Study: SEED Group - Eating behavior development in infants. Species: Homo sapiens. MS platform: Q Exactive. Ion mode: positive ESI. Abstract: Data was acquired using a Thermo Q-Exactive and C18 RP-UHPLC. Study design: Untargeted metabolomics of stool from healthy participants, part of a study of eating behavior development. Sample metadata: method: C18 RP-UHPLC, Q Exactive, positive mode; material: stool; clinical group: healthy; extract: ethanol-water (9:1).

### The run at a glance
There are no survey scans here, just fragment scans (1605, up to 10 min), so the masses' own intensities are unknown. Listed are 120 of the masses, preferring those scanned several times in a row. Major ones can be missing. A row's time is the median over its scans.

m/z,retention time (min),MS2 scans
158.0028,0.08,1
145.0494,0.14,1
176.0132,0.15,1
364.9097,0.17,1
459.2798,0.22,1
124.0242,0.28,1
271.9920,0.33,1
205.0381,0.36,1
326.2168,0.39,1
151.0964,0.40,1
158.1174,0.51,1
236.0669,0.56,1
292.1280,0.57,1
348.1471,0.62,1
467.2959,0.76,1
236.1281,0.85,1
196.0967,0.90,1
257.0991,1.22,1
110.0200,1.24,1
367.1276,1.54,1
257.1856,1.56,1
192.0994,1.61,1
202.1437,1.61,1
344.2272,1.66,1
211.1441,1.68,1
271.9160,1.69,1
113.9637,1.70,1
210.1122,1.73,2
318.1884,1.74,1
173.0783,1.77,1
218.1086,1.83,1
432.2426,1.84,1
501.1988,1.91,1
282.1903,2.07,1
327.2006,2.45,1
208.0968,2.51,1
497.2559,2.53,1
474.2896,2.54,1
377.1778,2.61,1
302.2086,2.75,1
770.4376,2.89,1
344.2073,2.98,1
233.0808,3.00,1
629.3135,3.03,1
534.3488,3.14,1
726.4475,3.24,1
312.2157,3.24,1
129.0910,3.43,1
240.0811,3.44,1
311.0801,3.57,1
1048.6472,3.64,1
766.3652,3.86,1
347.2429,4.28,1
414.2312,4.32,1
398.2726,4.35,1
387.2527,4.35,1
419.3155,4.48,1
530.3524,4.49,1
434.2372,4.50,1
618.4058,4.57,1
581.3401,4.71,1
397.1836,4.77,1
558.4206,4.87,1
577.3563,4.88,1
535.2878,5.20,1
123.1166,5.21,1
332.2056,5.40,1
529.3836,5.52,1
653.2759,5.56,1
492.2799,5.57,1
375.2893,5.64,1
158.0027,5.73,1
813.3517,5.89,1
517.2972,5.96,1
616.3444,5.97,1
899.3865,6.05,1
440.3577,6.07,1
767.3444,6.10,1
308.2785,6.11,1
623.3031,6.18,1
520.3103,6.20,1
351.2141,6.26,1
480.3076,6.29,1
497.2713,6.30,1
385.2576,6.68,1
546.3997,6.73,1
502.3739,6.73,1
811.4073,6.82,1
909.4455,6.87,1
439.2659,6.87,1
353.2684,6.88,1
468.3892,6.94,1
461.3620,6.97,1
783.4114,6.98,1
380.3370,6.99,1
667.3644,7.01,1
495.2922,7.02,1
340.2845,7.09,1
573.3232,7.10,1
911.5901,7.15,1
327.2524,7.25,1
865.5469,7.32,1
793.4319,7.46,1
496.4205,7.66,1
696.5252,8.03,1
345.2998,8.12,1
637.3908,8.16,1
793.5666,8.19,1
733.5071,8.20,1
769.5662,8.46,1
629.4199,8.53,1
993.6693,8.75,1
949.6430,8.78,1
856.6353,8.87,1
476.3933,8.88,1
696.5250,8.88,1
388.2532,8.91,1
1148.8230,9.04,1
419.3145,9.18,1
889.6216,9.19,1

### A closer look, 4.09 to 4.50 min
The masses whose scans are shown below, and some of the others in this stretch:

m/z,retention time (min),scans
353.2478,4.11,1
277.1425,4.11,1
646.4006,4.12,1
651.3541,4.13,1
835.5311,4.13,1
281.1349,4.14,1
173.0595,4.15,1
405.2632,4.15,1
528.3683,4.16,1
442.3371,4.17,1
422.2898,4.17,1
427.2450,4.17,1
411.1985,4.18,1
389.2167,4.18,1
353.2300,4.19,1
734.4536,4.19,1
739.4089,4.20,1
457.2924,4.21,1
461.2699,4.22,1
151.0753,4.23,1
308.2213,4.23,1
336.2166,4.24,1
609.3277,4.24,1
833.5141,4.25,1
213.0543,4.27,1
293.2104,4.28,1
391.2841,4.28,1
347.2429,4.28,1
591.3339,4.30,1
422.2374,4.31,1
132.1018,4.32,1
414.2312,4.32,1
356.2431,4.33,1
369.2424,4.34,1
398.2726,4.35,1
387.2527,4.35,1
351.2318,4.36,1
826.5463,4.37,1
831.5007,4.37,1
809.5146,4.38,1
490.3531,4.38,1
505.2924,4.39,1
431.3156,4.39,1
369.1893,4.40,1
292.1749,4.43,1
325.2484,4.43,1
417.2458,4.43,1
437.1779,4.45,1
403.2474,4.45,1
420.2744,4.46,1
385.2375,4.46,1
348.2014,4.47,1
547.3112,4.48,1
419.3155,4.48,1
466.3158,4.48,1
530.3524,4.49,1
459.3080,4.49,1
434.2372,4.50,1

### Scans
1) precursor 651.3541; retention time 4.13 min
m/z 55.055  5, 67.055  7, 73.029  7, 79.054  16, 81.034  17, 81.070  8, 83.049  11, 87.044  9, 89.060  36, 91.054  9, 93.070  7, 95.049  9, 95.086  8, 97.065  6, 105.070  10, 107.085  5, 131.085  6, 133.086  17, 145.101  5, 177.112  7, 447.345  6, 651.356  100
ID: Low-mass fragments fit 145.101 C11H13+, 131.085 C10H11+, 107.085 C8H11+, 105.070 C8H9+, 95.086 C7H11+, 93.070 C7H9+, 91.054 C7H7+, 89.060 C4H9O2+, 87.044 C4H7O2+, 81.070 C6H9+, 81.034 C5H5O+, 79.054 C6H7+, 73.029 C3H5O2+, 67.055 C5H7+, 55.055 C4H7+. Possible markers: 91.054 (benzyl or tropylium), 89.060 (polyethylene glycol unit).

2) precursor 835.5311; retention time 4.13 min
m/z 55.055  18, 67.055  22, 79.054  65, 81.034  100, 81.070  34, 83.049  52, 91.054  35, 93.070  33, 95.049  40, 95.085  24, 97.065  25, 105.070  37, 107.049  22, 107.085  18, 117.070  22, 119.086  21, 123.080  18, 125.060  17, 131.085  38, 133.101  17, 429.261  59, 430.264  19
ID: Ion formula probably C48H76NaO10+. Estimated probability 0.63.
Peak assignments:
429.261 = C24H38NaO5+
131.085 = C10H11+
125.060 = C7H9O2+
123.080 = C8H11O+
119.086 = C9H11+
117.070 = C9H9+
107.085 = C8H11+
107.049 = C7H7O+
105.070 = C8H9+
97.065 = C6H9O+
95.085 = C7H11+
95.049 = C6H7O+
93.070 = C7H9+
91.054 = C7H7+
83.049 = C5H7O+
81.070 = C6H9+
81.034 = C5H5O+
79.054 = C6H7+
67.055 = C5H7+
55.055 = C4H7+

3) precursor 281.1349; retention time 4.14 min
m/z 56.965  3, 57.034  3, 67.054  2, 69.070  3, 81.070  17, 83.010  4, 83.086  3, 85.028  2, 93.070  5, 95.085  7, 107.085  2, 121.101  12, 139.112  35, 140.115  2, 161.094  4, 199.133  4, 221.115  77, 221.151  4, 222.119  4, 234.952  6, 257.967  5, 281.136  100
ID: Reads as metal adduct ion. Estimated probability 0.56.

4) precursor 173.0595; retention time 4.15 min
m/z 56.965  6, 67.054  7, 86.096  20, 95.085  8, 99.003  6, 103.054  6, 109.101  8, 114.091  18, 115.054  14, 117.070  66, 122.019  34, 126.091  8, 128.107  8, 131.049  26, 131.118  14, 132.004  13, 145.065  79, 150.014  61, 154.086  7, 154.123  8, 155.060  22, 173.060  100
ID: Neutral losses: CO to 145.065, C2H2O to 131.049. Low-mass fragments fit 117.070 C9H9+, 115.054 C9H7+, 103.054 C8H7+, 95.085 C7H11+, 67.054 C5H7+.

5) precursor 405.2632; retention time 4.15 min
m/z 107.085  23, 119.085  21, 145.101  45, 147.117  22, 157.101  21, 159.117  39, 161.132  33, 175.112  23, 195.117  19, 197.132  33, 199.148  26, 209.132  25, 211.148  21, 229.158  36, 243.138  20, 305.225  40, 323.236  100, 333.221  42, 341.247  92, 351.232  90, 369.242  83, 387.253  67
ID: C24H36O5, seen as [M+H]+. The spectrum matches 3a-7,12-diketo-cholanic-acid, CC(CCC(=O)O)C1CCC2C3C(=O)CC4CC(O)CCC4(C)C3CC(=O)C12C (MSI level 2).
Peak assignments:
387.253 = C24H35O4+ loss of H2O
369.242 = C24H33O3+ loss of 2 H2O
351.232 = C24H31O2+ loss of 3 H2O
341.247 = C23H33O2+ loss of CH2O2 + H2O
323.236 = C23H31O+
305.225 = C23H29+
243.138 = C16H19O2+
229.158 = C16H21O+
211.148 = C16H19+
209.132 = C16H17+
199.148 = C15H19+
197.132 = C15H17+
195.117 = C15H15+
161.132 = C12H17+
159.117 = C12H15+
157.101 = C12H13+
147.117 = C11H15+
145.101 = C11H13+
119.085 = C9H11+
107.085 = C8H11+

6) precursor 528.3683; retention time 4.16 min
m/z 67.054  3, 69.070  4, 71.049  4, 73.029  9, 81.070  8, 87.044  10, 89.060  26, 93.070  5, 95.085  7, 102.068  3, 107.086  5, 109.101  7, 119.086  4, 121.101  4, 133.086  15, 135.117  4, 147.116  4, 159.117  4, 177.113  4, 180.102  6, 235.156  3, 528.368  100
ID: Ion formula probably C32H50NO5+. Estimated probability 0.83.
Peak assignments:
528.368 = C32H50NO5+ (precursor)
235.156 = C14H21NO2+•
180.102 = C10H14NO2+
159.117 = C12H15+
147.116 = C11H15+
135.117 = C10H15+
121.101 = C9H13+
119.086 = C9H11+
109.101 = C8H13+
107.086 = C8H11+
95.085 = C7H11+
93.070 = C7H9+
87.044 = C4H7O2+
81.070 = C6H9+
73.029 = C3H5O2+
71.049 = C4H7O+
69.070 = C5H9+
67.054 = C5H7+

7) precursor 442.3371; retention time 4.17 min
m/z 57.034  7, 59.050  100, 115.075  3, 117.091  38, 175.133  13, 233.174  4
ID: [M+NH4]+ of C21H44O8, probably PPG (7), CC(O)COC(C)COC(C)COC(C)COC(C)COC(C)COC(C)CO. Estimated probability 0.86.
Peak assignments:
175.133 = C9H19O3+
117.091 = C6H13O2+
59.050 = C3H7O+
57.034 = C3H5O+
Possible structures for C21H44O8 [M+NH4]+ (probability):
PPG (7), CC(O)COC(C)COC(C)COC(C)COC(C)COC(C)COC(C)CO 86%
CC(O)COCC(C)OCC(C)OCC(C)OCC(C)OCC(C)OCC(C)O 3%
something else 11%

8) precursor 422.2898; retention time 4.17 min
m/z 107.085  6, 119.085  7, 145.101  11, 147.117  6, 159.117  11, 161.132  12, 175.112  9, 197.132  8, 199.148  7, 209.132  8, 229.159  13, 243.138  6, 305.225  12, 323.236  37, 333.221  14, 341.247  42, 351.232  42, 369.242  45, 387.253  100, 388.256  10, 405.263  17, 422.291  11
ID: Comes out with scan 5, and the two masses fit one molecule, C24H36O5, as [M+H]+ there and [M+NH4]+ here. Tentatively 3a-7,12-diketo-cholanic-acid, CC(CCC(=O)O)C1CCC2C3C(=O)CC4CC(O)CCC4(C)C3CC(=O)C12C or a related isomer (C24H36O5, [M+NH4]+). Estimated probability 0.64.
Peak assignments:
422.291 = C24H40NO5+ (precursor)
405.263 = C24H37O5+ loss of NH3
387.253 = C24H35O4+ loss of H2O + NH3
369.242 = C24H33O3+ loss of 2 H2O + NH3
351.232 = C24H31O2+
341.247 = C23H33O2+
333.221 = C24H29O+
323.236 = C23H31O+
305.225 = C23H29+
229.159 = C16H21O+
209.132 = C16H17+
199.148 = C15H19+
197.132 = C15H17+
175.112 = C12H15O+
161.132 = C12H17+
159.117 = C12H15+
147.117 = C11H15+
145.101 = C11H13+
119.085 = C9H11+
107.085 = C8H11+
Possible structures for C24H36O5 [M+NH4]+ (probability):
3a-7,12-diketo-cholanic-acid, CC(CCC(=O)O)C1CCC2C3C(=O)CC4CC(O)CCC4(C)C3CC(=O)C12C 34%
3alpha-Hydroxy-1,7-dioxo-5beta-cholan-24-oic Acid, CC(CCC(=O)O)C1CCC2C3C(=O)CC4CC(O)CC(=O)C4(C)C3CCC12C 5%
CC(CCC(=O)O)C1CCC2C3CC(=O)C4CC(=O)CCC4(C)C3CC(O)C12C 3%
something else 58%

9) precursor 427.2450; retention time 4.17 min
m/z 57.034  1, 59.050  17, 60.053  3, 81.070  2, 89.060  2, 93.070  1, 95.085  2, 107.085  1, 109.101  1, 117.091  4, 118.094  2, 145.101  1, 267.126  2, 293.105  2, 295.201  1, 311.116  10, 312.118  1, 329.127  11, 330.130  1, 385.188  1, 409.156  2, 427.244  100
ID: Appears at about the same time as scan 5, and together they fit one molecule, C24H36O5, as [M+H]+ there and [M+Na]+ here. So this ion is probably C24H36NaO5+.

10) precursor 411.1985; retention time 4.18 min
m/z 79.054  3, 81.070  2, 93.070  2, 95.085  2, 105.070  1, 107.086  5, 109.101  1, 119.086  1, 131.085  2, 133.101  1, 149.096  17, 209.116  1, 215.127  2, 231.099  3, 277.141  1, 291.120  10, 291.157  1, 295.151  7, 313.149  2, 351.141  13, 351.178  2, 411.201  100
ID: C19H32NaO8+; most likely C19H32O8 as [M+Na]+. No structure assigned. Estimated probability 0.86.
Peak assignments:
411.201 = C19H32NaO8+ (precursor)
351.178 = C17H28NaO6+ loss of C2H4O2
351.141 = C16H24NaO7+ loss of C3H8O
295.151 = C14H24NaO5+
291.157 = C15H24NaO4+
291.120 = C14H20NaO5+
277.141 = C14H22NaO4+
231.099 = C12H16NaO3+
215.127 = C11H19O4+
209.116 = C10H18NaO3+
149.096 = C10H13O+
131.085 = C10H11+
119.086 = C9H11+
109.101 = C8H13+
107.086 = C8H11+
105.070 = C8H9+
95.085 = C7H11+
93.070 = C7H9+
81.070 = C6H9+
79.054 = C6H7+

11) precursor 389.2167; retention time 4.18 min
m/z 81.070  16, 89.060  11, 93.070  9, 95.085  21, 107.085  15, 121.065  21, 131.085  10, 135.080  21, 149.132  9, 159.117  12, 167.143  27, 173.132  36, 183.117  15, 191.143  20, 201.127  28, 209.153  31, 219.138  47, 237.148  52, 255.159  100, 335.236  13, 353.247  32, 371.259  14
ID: Elutes with scan 10, and the two masses fit one molecule, C19H32O8, as [M+Na]+ there and [M+H]+ here. So this ion is probably C19H33O8+.
Peak assignments:
255.159 = C14H23O4+
237.148 = C14H21O3+
209.153 = C13H21O2+
201.127 = C14H17O+
191.143 = C13H19O+
183.117 = C14H15+
173.132 = C13H17+
167.143 = C11H19O+
159.117 = C12H15+
149.132 = C11H17+
135.080 = C9H11O+
131.085 = C10H11+
121.065 = C8H9O+
107.085 = C8H11+
95.085 = C7H11+
93.070 = C7H9+
89.060 = C4H9O2+
81.070 = C6H9+

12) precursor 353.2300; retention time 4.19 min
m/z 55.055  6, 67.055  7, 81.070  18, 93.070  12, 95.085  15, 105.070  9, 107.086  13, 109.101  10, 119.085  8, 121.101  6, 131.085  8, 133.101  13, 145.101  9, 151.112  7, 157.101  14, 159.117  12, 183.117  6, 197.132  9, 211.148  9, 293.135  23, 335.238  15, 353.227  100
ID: Low-mass fragments fit 159.117 C12H15+, 157.101 C12H13+, 145.101 C11H13+, 131.085 C10H11+, 121.101 C9H13+, 119.085 C9H11+, 109.101 C8H13+, 107.086 C8H11+, 105.070 C8H9+, 95.085 C7H11+, 93.070 C7H9+, 81.070 C6H9+, 67.055 C5H7+, 55.055 C4H7+.

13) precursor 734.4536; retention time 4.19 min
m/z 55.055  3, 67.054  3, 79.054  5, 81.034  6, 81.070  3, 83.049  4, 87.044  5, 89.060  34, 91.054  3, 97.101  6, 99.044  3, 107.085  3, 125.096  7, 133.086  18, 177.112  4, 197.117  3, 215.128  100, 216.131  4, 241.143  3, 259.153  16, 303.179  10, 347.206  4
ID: C33H68NO16+; most likely C33H64O16 as [M+NH4]+. No structure assigned. Estimated probability 0.84.
Peak assignments:
303.179 = C15H27O6+
259.153 = C13H23O5+
215.128 = C11H19O4+
177.112 = C8H17O4+
125.096 = C8H13O+
97.101 = C7H13+
89.060 = C4H9O2+
87.044 = C4H7O2+
81.034 = C5H5O+
79.054 = C6H7+

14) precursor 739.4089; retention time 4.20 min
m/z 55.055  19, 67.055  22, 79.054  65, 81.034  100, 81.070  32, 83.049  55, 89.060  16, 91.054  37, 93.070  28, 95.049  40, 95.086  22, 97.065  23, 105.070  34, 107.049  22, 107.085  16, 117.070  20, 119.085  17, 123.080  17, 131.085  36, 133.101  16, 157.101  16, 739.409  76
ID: Comes out with scan 13, and the two masses fit one molecule, C33H64O16, as [M+NH4]+ there and [M+Na]+ here. So this ion is probably C33H64NaO16+.
Peak assignments:
739.409 = C33H64NaO16+ (precursor)
157.101 = C12H13+
131.085 = C10H11+
123.080 = C8H11O+
119.085 = C9H11+
117.070 = C9H9+
107.085 = C8H11+
107.049 = C7H7O+
105.070 = C8H9+
97.065 = C6H9O+
95.086 = C7H11+
95.049 = C6H7O+
93.070 = C7H9+
91.054 = C7H7+
89.060 = C4H9O2+
83.049 = C5H7O+
81.070 = C6H9+
81.034 = C5H5O+
79.054 = C6H7+
67.055 = C5H7+
55.055 = C4H7+

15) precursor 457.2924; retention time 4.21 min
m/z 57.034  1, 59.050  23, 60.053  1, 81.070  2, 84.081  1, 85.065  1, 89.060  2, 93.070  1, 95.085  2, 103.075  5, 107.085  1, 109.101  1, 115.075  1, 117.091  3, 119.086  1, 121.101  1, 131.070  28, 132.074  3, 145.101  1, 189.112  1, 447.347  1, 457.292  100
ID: Tentative formulas, best first: C28H41O5+ 0.15. Low-mass fragments fit 107.085 C8H11+, 95.085 C7H11+, 89.060 C4H9O2+, 81.070 C6H9+, 59.050 C3H7O+.

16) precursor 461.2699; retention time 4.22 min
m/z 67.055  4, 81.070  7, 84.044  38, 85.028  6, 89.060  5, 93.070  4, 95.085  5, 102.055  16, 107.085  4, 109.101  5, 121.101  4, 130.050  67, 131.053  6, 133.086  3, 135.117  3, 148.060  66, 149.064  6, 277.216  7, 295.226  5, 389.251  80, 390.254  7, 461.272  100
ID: The ion is C21H42NaO9+. This scan alone may not settle the call. Much of the strong signal is not assigned to this ion.

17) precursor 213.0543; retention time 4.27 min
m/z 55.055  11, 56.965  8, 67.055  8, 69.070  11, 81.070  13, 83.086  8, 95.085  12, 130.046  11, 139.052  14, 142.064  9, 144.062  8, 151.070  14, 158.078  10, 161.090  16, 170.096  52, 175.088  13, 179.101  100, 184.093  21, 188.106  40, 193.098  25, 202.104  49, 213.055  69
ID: The ion is C13H9O3+. This scan alone may not settle the call. Much of the strong signal is not assigned to this ion.

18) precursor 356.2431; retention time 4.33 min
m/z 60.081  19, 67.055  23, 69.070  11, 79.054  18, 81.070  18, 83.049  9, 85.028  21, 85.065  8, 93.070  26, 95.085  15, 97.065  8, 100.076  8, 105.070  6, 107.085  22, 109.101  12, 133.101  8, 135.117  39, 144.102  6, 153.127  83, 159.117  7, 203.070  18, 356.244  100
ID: C19H34NO5+; most likely C19H33NO5 as [M+H]+. No structure assigned. Estimated probability 0.90.
Peak assignments:
356.244 = C19H34NO5+ (precursor)
159.117 = C12H15+
153.127 = C10H17O+
144.102 = C7H14NO2+
135.117 = C10H15+
109.101 = C8H13+
107.085 = C8H11+
105.070 = C8H9+
100.076 = C5H10NO+
97.065 = C6H9O+
95.085 = C7H11+
93.070 = C7H9+
85.065 = C5H9O+
85.028 = C4H5O2+
83.049 = C5H7O+
81.070 = C6H9+
79.054 = C6H7+
69.070 = C5H9+
67.055 = C5H7+
60.081 = C3H10N+

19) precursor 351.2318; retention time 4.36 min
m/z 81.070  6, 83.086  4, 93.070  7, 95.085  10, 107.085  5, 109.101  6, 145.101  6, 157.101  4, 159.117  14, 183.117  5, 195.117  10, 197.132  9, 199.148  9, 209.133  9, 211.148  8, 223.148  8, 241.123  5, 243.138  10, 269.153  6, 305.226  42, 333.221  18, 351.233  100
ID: The ion is C24H31O2+. Estimated probability 1.00.
Peak assignments:
351.233 = C24H31O2+ (precursor)
333.221 = C24H29O+ loss of H2O
305.226 = C23H29+ loss of CH2O2
269.153 = C18H21O2+ loss of C6H10
243.138 = C16H19O2+
241.123 = C16H17O2+
223.148 = C17H19+
211.148 = C16H19+
209.133 = C16H17+
199.148 = C15H19+
197.132 = C15H17+
195.117 = C15H15+
183.117 = C14H15+
159.117 = C12H15+
157.101 = C12H13+
145.101 = C11H13+
109.101 = C8H13+
107.085 = C8H11+
95.085 = C7H11+
93.070 = C7H9+
83.086 = C6H11+
81.070 = C6H9+

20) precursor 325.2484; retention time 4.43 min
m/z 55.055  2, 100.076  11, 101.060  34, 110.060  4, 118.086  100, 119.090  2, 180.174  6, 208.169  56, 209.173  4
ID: C18H33N2O3+; most likely C18H32N2O3 as [M+H]+. No structure assigned. Estimated probability 0.73.
Peak assignments:
208.169 = C13H22NO+
180.174 = C12H22N+
118.086 = C5H12NO2+
101.060 = C5H9O2+
100.076 = C5H10NO+

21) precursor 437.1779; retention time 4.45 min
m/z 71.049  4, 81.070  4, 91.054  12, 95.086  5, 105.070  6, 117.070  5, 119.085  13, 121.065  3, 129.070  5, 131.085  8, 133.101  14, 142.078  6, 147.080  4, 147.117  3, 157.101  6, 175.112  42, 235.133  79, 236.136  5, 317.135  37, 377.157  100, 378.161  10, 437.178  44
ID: C20H30NaO9+; most likely C20H30O9 as [M+Na]+. No structure assigned. Estimated probability 0.99. Class: Carboxylic acids and derivatives.
Peak assignments:
437.178 = C20H30NaO9+ (precursor)
377.157 = C18H26NaO7+ loss of C2H4O2
317.135 = C16H22NaO5+
235.133 = C14H19O3+
175.112 = C12H15O+
157.101 = C12H13+
147.080 = C10H11O+
131.085 = C10H11+
129.070 = C10H9+
119.085 = C9H11+
117.070 = C9H9+
105.070 = C8H9+
95.086 = C7H11+
91.054 = C7H7+
71.049 = C4H7O+
Possible structures for C20H30O9 [M+Na]+ (probability):
C=C(CCOC(C)=O)CC1CC(OC(C)=O)C(OC(C)=O)C(CCOC(C)=O)O1 11%
CC(=O)OC(C)CC(CC(CC1CC2CC(CC(=O)O2)O1)OC(C)=O)OC(C)=O (in silico) 9%
CC(=O)OC(C)CC(CC(CC1CC(OC(C)=O)C=CO1)OC(C)=O)OC(C)=O (in silico) 5%
C=CC(CC(COC(C)=O)OC(C)=O)OC(C=C)CC(COC(C)=O)OC(C)=O 4%
something else 71%

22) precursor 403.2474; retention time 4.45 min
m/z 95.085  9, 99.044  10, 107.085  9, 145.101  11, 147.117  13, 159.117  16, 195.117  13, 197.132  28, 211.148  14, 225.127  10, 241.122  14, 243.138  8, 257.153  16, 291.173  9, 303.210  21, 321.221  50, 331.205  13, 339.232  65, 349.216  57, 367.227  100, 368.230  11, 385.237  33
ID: Neutral formula C24H34O5 ([M+H]+); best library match Dehydrocholic acid, SMILES CC(CCC(=O)O)C1CCC2C3C(=O)CC4CC(=O)CCC4(C)C3CC(=O)C12C.
Peak assignments:
385.237 = C24H33O4+ loss of H2O
367.227 = C24H31O3+ loss of 2 H2O
349.216 = C24H29O2+ loss of 3 H2O
339.232 = C23H31O2+ loss of CH2O2 + H2O
331.205 = C24H27O+
321.221 = C23H29O+
303.210 = C23H27+
291.173 = C21H23O+
257.153 = C17H21O2+
243.138 = C16H19O2+
241.122 = C16H17O2+
225.127 = C16H17O+
211.148 = C16H19+
197.132 = C15H17+
195.117 = C15H15+
159.117 = C12H15+
147.117 = C11H15+
145.101 = C11H13+
107.085 = C8H11+
99.044 = C5H7O2+
95.085 = C7H11+

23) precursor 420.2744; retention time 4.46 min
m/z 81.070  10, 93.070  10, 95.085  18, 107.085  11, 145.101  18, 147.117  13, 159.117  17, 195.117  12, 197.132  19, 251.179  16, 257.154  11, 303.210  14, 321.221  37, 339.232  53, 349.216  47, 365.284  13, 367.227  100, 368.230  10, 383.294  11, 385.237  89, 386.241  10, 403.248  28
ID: Elutes with scan 22, and together they fit one molecule, C24H34O5, as [M+H]+ there and [M+NH4]+ here. [M+NH4]+ of C24H34O5. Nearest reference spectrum Dehydrocholic acid, CC(CCC(=O)O)C1CCC2C3C(=O)CC4CC(=O)CCC4(C)C3CC(=O)C12C; the fit is partial, so an isomer is as likely.
Peak assignments:
403.248 = C24H35O5+ loss of NH3
385.237 = C24H33O4+ loss of H2O + NH3
367.227 = C24H31O3+ loss of 2 H2O + NH3
349.216 = C24H29O2+
339.232 = C23H31O2+
321.221 = C23H29O+
257.154 = C17H21O2+
197.132 = C15H17+
195.117 = C15H15+
159.117 = C12H15+
147.117 = C11H15+
145.101 = C11H13+
107.085 = C8H11+
95.085 = C7H11+
93.070 = C7H9+
81.070 = C6H9+

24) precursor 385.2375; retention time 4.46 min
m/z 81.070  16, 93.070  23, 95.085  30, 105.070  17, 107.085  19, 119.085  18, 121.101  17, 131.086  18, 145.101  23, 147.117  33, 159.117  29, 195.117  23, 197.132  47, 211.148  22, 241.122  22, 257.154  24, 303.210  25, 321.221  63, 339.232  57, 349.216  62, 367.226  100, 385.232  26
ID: Appears at about the same time as scan 22, and the two masses fit one molecule, C24H34O5, as [M+H]+ there and [M+H-H2O]+ here. So this ion is probably C24H33O4+.
Peak assignments:
367.226 = C24H31O3+ loss of H2O
349.216 = C24H29O2+ loss of 2 H2O
339.232 = C23H31O2+ loss of CH2O2
321.221 = C23H29O+ loss of CH2O2 + H2O
303.210 = C23H27+
257.154 = C17H21O2+
241.122 = C16H17O2+
211.148 = C16H19+
197.132 = C15H17+
195.117 = C15H15+
159.117 = C12H15+
147.117 = C11H15+
145.101 = C11H13+
131.086 = C10H11+
121.101 = C9H13+
119.085 = C9H11+
107.085 = C8H11+
105.070 = C8H9+
95.085 = C7H11+
93.070 = C7H9+
81.070 = C6H9+

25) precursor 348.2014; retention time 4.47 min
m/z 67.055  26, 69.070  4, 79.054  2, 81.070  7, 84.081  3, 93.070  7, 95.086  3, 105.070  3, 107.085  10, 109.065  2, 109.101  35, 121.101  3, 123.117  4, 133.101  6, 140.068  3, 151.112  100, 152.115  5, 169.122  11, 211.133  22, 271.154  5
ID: C16H30NO7+; most likely C16H26O7 as [M+NH4]+. No structure assigned. Estimated probability 0.98.
Peak assignments:
271.154 = C14H23O5+ loss of C2H7NO2
211.133 = C12H19O3+
169.122 = C10H17O2+
151.112 = C10H15O+
123.117 = C9H15+
109.101 = C8H13+
107.085 = C8H11+
93.070 = C7H9+
81.070 = C6H9+
69.070 = C5H9+
67.055 = C5H7+

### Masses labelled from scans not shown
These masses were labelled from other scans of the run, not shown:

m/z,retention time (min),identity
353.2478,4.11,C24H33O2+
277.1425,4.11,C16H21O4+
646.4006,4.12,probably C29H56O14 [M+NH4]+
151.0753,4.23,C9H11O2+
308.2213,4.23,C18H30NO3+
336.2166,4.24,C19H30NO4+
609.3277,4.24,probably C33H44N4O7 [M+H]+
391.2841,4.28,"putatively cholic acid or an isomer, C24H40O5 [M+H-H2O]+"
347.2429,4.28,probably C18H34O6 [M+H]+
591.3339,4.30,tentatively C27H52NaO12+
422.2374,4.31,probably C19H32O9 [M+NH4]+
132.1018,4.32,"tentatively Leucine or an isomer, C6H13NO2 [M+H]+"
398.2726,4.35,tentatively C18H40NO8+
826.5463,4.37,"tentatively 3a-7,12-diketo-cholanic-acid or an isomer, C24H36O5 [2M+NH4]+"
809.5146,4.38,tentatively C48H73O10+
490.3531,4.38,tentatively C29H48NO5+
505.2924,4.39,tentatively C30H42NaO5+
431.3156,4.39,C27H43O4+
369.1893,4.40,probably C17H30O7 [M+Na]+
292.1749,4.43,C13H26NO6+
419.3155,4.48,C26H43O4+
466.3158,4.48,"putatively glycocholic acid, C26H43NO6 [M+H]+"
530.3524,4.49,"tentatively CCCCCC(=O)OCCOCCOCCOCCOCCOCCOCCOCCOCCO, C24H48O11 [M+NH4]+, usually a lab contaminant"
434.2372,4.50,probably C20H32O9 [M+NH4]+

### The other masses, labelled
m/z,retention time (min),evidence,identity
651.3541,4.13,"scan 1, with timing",probably [M+Na]+ of the molecule that gives 646.4006 (C29H56O14)
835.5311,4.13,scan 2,tentatively C48H76NaO10+
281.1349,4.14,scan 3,probably a metal adduct ion
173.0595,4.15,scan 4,unassigned
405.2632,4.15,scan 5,"putatively 3a-7,12-diketo-cholanic-acid, C24H36O5 [M+H]+"
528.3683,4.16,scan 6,tentatively C32H50NO5+
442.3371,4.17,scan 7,"likely PPG (7), C21H44O8 [M+NH4]+, usually a lab contaminant"
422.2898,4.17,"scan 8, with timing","probably [M+NH4]+ of the molecule that gives 405.2632 (putatively 3a-7,12-diketo-cholanic-acid)"
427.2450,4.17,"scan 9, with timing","probably [M+Na]+ of the molecule that gives 405.2632 (putatively 3a-7,12-diketo-cholanic-acid)"
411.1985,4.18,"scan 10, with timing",probably [M+Na]+ of the molecule that gives 389.2167 (C19H32O8)
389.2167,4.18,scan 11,probably C19H32O8 [M+H]+
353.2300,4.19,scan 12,unassigned
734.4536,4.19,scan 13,probably C33H64O16 [M+NH4]+
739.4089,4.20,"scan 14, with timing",probably [M+Na]+ of the molecule that gives 734.4536 (C33H64O16)
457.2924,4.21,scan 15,unassigned
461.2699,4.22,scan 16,probably C21H42NaO9+ (the spectrum may be mixed)
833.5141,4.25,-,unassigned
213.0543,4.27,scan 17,probably C13H9O3+ (the spectrum may be mixed)
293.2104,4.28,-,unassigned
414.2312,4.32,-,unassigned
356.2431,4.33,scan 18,probably C19H33NO5 [M+H]+
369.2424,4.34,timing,"probably [M+H-2H2O]+ of the molecule that gives 826.5463 (tentatively 3a-7,12-diketo-cholanic-acid or an isomer)"
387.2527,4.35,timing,"probably [M+H-H2O]+ of the molecule that gives 826.5463 (tentatively 3a-7,12-diketo-cholanic-acid or an isomer)"
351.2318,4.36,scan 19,C24H31O2+
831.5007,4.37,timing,"probably [2M+Na]+ of the molecule that gives 826.5463 (tentatively 3a-7,12-diketo-cholanic-acid or an isomer)"
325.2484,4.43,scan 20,probably C18H32N2O3 [M+H]+
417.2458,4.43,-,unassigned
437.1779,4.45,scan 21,probably C20H30O9 [M+Na]+
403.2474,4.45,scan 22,"putatively Dehydrocholic acid, C24H34O5 [M+H]+"
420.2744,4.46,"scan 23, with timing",probably [M+NH4]+ of the molecule that gives 403.2474 (putatively Dehydrocholic acid)
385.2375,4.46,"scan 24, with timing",probably [M+H-H2O]+ of the molecule that gives 403.2474 (putatively Dehydrocholic acid)
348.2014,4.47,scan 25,probably C16H26O7 [M+NH4]+
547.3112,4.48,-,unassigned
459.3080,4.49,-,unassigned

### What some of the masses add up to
- At 4.12 min, 2 masses probably come from one molecule, C29H56O14: 646.4006 [M+NH4]+ and 651.3541 [M+Na]+.
- At 4.15 min, 3 masses probably come from one molecule, putatively 3a-7,12-diketo-cholanic-acid (C24H36O5): 405.2632 [M+H]+, 427.2450 [M+Na]+ and 422.2898 [M+NH4]+.
- At 4.18 min, 2 masses probably come from one molecule, C19H32O8: 389.2167 [M+H]+ and 411.1985 [M+Na]+.
- At 4.19 min, 2 masses probably come from one molecule, C33H64O16: 734.4536 [M+NH4]+ and 739.4089 [M+Na]+.
- At 4.37 min, 4 masses probably come from one molecule, tentatively 3a-7,12-diketo-cholanic-acid or an isomer (C24H36O5): 826.5463 [2M+NH4]+, 387.2527 [M+H-H2O]+, 369.2424 [M+H-2H2O]+ and 831.5007 [2M+Na]+.
- At 4.45 min, 3 masses probably come from one molecule, putatively Dehydrocholic acid (C24H34O5): 403.2474 [M+H]+, 420.2744 [M+NH4]+ and 385.2375 [M+H-H2O]+.